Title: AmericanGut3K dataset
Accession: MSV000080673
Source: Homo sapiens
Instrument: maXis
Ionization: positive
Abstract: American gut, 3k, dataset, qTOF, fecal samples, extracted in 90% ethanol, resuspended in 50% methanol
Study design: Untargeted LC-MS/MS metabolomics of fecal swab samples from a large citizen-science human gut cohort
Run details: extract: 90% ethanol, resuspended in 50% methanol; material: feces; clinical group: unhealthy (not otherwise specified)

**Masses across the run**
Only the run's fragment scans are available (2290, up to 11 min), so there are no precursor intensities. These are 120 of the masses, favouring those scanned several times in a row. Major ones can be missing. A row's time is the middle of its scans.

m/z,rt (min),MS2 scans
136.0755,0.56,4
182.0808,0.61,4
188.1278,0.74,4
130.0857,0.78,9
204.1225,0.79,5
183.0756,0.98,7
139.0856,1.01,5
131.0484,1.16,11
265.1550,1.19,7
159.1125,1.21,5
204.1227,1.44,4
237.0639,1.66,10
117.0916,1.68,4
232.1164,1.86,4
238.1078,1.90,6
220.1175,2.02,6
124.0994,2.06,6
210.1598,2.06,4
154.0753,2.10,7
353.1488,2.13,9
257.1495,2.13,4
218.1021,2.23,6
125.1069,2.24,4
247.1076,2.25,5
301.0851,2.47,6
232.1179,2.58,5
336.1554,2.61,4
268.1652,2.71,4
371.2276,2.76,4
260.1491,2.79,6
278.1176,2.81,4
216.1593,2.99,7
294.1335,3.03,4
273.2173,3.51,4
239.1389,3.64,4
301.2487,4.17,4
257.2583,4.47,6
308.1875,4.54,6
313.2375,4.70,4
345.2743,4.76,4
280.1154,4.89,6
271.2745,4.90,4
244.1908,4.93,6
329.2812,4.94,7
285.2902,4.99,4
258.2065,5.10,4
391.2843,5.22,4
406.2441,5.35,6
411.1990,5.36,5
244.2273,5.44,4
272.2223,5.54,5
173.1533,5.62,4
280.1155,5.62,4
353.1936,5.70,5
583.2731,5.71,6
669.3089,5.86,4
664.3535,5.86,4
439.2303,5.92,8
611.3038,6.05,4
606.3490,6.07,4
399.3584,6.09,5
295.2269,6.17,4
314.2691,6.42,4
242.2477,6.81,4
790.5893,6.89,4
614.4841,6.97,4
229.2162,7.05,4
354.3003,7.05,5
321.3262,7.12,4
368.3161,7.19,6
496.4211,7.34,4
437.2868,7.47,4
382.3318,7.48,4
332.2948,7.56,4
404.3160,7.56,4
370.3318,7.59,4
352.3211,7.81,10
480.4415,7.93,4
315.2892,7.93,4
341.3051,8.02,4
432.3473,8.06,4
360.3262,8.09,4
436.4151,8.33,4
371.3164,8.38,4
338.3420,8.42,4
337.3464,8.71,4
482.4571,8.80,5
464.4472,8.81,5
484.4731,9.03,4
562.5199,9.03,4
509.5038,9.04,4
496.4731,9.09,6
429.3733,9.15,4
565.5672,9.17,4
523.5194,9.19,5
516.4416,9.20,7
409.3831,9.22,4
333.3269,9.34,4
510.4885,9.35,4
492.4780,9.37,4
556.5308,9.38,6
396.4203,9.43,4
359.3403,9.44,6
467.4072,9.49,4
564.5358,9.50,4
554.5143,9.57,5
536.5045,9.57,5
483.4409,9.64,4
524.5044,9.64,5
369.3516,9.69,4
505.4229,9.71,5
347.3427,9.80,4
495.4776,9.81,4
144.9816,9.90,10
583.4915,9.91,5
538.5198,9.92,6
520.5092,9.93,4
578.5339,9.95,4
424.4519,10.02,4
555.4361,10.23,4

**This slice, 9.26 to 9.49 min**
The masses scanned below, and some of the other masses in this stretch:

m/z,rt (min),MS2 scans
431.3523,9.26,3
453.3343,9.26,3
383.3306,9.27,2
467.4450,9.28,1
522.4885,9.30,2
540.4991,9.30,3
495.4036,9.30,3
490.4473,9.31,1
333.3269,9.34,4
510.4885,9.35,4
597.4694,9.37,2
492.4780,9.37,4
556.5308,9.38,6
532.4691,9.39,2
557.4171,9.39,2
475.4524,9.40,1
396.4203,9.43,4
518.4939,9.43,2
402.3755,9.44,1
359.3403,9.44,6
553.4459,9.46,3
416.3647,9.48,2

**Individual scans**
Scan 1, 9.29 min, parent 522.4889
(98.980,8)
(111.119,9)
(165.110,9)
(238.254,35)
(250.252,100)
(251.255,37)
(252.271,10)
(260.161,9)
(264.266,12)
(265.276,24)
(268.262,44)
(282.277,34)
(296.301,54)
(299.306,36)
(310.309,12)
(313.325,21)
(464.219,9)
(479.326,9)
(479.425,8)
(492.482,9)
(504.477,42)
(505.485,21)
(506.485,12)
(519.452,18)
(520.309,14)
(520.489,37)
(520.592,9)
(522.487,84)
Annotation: Probably Cer 33:2;O2, C33H63NO3, as [M+H]+. Confidence 0.74.
Peak formulas, by exact mass:
250.252 C17H32N+
268.262 C17H34NO+
282.277 C18H36NO+
310.309 C20H40NO+
504.477 C33H62NO2+ loss of H2O
522.487 C33H64NO3+ (precursor)

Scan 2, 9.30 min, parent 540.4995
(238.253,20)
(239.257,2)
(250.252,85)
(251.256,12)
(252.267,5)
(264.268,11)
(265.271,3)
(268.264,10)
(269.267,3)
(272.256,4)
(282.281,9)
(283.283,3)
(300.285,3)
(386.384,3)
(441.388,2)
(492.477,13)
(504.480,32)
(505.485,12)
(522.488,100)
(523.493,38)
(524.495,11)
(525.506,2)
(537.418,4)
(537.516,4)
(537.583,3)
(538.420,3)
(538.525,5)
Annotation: The ion is C33H66NO4+. Confidence 1.00.
Peak formulas, by exact mass:
238.253 C16H32N+
250.252 C17H32N+
264.268 C18H34N+
492.477 C32H62NO2+ loss of CH4O2
522.488 C33H64NO3+ loss of H2O

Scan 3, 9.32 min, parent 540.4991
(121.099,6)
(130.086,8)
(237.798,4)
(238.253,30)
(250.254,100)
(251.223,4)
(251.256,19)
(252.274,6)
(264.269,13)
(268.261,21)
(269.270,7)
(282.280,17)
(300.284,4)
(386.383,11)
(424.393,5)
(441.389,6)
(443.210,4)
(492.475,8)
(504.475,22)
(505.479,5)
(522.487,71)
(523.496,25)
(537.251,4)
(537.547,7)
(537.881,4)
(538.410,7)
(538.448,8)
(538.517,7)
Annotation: The ion is C33H66NO4+. This scan alone may not settle the call.

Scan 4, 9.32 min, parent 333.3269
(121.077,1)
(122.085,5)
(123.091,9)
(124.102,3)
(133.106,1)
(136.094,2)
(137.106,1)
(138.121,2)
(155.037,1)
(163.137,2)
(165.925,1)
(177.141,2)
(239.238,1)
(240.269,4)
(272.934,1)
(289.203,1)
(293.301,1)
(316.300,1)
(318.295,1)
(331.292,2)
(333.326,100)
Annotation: Tentative composition C22H41N2+.

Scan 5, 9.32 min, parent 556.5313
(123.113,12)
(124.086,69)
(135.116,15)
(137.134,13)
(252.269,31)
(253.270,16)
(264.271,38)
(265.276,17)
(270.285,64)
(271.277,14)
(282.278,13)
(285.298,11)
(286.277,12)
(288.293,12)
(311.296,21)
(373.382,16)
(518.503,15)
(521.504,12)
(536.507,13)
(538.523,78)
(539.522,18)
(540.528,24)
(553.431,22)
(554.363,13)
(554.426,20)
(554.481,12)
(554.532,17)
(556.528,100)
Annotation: Tentative composition C34H70NO4+.

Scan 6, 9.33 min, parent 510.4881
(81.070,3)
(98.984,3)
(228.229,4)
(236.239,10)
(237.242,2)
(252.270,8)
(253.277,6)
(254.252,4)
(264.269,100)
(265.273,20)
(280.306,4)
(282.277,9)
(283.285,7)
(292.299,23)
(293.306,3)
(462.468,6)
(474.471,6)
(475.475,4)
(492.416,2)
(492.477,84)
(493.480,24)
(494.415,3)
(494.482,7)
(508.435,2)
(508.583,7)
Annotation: Level 3: Cer 18:1;O2/14:0 | C32H63NO3 | [M+H]+. Double-bond positions are not determined.
Peak formulas, by exact mass:
282.277 C18H36NO+
292.299 C20H38N+
492.477 C32H62NO2+ loss of H2O

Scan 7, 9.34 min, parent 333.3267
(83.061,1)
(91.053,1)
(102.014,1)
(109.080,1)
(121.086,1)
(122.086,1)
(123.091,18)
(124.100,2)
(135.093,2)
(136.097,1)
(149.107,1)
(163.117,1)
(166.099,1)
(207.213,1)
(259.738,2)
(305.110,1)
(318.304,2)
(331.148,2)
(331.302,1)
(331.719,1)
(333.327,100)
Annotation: C22H41N2+; most likely C22H40N2 as [M+H]+. No structure assigned. Confidence 0.74.
Peak formulas, by exact mass:
83.061 C4H7N2+
91.053 C7H7+
123.091 C7H11N2+
149.107 C9H13N2+ loss of C13H28
333.327 C22H41N2+ (precursor)

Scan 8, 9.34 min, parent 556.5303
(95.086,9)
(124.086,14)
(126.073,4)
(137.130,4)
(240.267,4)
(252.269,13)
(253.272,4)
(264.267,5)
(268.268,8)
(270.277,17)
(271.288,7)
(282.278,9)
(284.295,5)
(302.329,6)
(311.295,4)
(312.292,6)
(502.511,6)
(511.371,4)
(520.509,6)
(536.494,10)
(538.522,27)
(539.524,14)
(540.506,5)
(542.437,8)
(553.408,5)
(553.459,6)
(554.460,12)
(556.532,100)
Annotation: Neutral losses: 2 H2O to 520.509. Small ions: 124.086 C6H10N3+. No formula scored well. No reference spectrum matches.

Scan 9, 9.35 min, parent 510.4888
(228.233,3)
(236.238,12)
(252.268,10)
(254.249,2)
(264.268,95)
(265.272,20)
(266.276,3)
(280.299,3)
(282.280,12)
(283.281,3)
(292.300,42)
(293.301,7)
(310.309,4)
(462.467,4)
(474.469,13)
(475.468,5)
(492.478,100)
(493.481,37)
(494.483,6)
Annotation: Cer 32:1;O2, C32H63NO3, [M+H]+; ceramide by its class-specific fragments. Sum composition; the individual chains are not resolved.
Peak formulas, by exact mass:
252.268 C17H34N+
264.268 C18H34N+
292.300 C20H38N+
310.309 C20H40NO+

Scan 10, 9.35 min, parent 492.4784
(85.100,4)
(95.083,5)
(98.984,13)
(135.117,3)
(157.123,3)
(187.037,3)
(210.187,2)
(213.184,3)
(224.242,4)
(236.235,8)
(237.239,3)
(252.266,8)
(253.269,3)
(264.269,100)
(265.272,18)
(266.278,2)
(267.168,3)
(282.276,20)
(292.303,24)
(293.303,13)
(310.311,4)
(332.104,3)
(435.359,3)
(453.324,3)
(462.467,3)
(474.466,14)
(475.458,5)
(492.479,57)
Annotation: Appears at about the same time as scan 6, and together they fit one molecule, C32H63NO3, as [M+H]+ there and [M+H-H2O]+ here. So this ion is probably C32H62NO2+.
Peak formulas, by exact mass:
264.269 C18H34N+
474.466 C32H60NO+ loss of H2O
492.479 C32H62NO2+ (precursor)

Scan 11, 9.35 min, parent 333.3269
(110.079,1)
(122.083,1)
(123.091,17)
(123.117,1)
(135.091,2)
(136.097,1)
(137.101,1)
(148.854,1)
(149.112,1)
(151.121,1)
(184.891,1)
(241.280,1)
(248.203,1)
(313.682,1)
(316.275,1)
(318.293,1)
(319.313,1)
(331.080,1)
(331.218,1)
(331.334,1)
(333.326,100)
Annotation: The ion is C22H41N2+. This scan alone may not settle the call. Confidence 0.92.
Peak formulas, by exact mass:
123.091 C7H11N2+
135.091 C8H11N2+ loss of C14H30
333.326 C22H41N2+ (precursor)

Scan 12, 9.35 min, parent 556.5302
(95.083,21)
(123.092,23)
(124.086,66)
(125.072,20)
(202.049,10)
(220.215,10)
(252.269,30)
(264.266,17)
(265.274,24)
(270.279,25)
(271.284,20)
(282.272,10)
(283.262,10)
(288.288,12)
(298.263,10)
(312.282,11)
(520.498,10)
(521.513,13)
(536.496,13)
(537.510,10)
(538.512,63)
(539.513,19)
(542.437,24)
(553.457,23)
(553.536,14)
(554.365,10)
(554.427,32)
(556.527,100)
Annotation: C34H70NO4+; most likely C34H69NO4 as [M+H]+. No structure assigned.

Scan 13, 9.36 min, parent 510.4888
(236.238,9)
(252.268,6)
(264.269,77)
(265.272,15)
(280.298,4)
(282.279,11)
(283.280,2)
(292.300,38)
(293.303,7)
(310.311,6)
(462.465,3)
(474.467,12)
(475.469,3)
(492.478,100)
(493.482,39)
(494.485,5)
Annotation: Level 3: Cer 32:1;O2 | C32H63NO3 | [M+H]+. Sum composition; the individual chains are not resolved.
Peak formulas, by exact mass:
252.268 C17H34N+
264.269 C18H34N+
280.298 C19H38N+
282.279 C18H36NO+
292.300 C20H38N+
492.478 C32H62NO2+ loss of H2O

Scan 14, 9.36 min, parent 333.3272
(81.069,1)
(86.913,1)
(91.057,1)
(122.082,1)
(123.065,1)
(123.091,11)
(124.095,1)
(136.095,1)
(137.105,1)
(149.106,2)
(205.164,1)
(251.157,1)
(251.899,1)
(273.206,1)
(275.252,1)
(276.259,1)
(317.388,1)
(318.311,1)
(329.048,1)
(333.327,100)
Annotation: The ion is C22H41N2+. This scan alone may not settle the call. Confidence 0.92.
Peak formulas, by exact mass:
81.069 C6H9+
123.091 C7H11N2+
149.106 C9H13N2+ loss of C13H28
333.327 C22H41N2+ (precursor)

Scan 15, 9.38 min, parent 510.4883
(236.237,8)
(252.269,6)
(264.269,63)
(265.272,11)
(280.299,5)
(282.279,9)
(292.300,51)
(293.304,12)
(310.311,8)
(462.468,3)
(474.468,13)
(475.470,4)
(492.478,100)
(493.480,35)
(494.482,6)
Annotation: Fragments are those of a ceramide. Mass fits Cer 32:1;O2, C32H63NO3, as [M+H]+. Sum composition; the individual chains are not resolved.
Peak formulas, by exact mass:
236.237 C16H30N+
264.269 C18H34N+
280.299 C19H38N+
282.279 C18H36NO+
292.300 C20H38N+
310.311 C20H40NO+
492.478 C32H62NO2+ loss of H2O

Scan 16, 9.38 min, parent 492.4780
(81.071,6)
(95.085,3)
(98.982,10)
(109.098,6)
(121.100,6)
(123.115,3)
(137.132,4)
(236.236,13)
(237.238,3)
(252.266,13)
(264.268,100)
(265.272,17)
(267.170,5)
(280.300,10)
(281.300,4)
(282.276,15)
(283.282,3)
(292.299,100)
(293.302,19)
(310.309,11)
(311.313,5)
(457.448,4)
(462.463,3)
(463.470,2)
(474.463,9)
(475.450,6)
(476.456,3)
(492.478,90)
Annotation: Appears at about the same time as scan 6, and the two masses fit one molecule, C32H63NO3, as [M+H]+ there and [M+H-H2O]+ here. The ion is then C32H62NO2+.
Peak formulas, by exact mass:
121.100 C9H13+
137.132 C10H17+
236.236 C16H30N+
264.268 C18H34N+
280.300 C19H38N+
292.299 C20H38N+
310.309 C20H40NO+ loss of C12H22O
475.450 C32H59O2+ loss of NH3
492.478 C32H62NO2+ (precursor)

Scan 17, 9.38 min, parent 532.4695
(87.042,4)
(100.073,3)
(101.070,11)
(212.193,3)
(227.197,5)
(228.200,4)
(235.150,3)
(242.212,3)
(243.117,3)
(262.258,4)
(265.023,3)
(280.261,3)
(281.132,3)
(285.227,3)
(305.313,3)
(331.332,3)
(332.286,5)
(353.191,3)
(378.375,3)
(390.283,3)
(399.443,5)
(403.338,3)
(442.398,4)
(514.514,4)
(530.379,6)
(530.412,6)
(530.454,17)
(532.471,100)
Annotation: Appears at about the same time as scan 6, and the two masses fit one molecule, C32H63NO3, as [M+H]+ there and [M+Na]+ here. That would make the ion C32H63NNaO3+.

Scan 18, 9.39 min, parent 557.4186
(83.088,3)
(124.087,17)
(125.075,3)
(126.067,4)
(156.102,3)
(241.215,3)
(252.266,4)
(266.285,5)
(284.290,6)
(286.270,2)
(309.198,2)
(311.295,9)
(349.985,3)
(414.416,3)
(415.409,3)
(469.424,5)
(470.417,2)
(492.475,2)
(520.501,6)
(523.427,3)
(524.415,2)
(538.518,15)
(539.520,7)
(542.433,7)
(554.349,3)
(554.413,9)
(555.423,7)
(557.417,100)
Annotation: Small ions: 156.102 C8H14NO2+, 124.087 C6H10N3+. No formula scored well. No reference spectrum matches.

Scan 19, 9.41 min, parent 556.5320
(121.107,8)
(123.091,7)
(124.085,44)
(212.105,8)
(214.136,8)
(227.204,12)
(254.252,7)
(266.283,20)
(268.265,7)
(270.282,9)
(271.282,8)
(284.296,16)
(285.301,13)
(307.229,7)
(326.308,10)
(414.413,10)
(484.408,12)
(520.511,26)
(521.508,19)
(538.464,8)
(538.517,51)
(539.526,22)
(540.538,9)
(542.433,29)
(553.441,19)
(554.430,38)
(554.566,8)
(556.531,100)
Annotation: The ion is C34H70NO4+. This scan alone may not settle the call.

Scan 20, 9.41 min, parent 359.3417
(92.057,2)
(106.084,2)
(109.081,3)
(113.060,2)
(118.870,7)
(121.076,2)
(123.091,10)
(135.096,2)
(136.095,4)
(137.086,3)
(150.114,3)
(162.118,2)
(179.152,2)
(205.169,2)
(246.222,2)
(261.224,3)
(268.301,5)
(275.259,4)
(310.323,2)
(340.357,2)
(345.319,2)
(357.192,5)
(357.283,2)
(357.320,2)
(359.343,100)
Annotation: Small ions: 123.091 C7H11N2+, 121.076 C7H9N2+, 113.060 C6H9O2+. No formula scored well. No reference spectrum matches.

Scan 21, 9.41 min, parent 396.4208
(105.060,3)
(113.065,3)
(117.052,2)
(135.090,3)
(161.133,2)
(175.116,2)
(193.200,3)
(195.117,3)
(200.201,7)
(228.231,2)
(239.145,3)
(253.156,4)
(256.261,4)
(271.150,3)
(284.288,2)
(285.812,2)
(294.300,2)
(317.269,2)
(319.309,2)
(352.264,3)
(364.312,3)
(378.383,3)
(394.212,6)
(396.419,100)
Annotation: Tentative composition C26H54NO+. This scan alone may not settle the call.

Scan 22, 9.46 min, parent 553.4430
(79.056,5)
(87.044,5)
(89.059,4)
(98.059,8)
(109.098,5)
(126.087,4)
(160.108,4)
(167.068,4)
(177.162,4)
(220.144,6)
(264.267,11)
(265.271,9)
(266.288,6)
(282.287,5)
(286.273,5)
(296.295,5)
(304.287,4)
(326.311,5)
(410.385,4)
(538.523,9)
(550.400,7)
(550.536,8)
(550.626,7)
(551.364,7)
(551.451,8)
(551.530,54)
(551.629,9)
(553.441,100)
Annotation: Small ions: 98.059 C5H8NO+, 87.044 C4H7O2+. No formula scored well. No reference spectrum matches.

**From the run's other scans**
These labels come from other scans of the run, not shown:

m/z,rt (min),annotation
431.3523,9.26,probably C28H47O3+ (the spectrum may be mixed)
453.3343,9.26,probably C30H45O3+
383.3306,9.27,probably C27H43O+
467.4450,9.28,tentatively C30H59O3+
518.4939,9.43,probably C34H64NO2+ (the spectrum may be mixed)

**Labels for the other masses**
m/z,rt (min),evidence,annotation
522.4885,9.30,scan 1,"likely Cer 33:2;O2, C33H63NO3 [M+H]+"
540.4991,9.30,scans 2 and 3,C33H66NO4+
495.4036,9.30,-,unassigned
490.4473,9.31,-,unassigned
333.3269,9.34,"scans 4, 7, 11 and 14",probably C22H40N2 [M+H]+
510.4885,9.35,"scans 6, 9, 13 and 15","Cer 18:1;O2/14:0, C32H63NO3 [M+H]+"
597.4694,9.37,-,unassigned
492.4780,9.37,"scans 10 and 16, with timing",probably [M+H-H2O]+ of the molecule that gives 510.4885 (Cer 18:1;O2/14:0)
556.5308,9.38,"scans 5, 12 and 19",probably C34H69NO4 [M+H]+
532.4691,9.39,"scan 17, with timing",probably [M+Na]+ of the molecule that gives 510.4885 (Cer 18:1;O2/14:0)
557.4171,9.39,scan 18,unassigned
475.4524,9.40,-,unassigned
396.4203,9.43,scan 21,tentatively C26H54NO+
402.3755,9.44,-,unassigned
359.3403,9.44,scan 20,unassigned
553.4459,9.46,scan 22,unassigned
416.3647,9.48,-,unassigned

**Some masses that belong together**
- At 9.35 min, 3 masses probably come from one molecule, Cer 18:1;O2/14:0 (C32H63NO3): 510.4885 [M+H]+, 532.4691 [M+Na]+ and 492.4780 [M+H-H2O]+.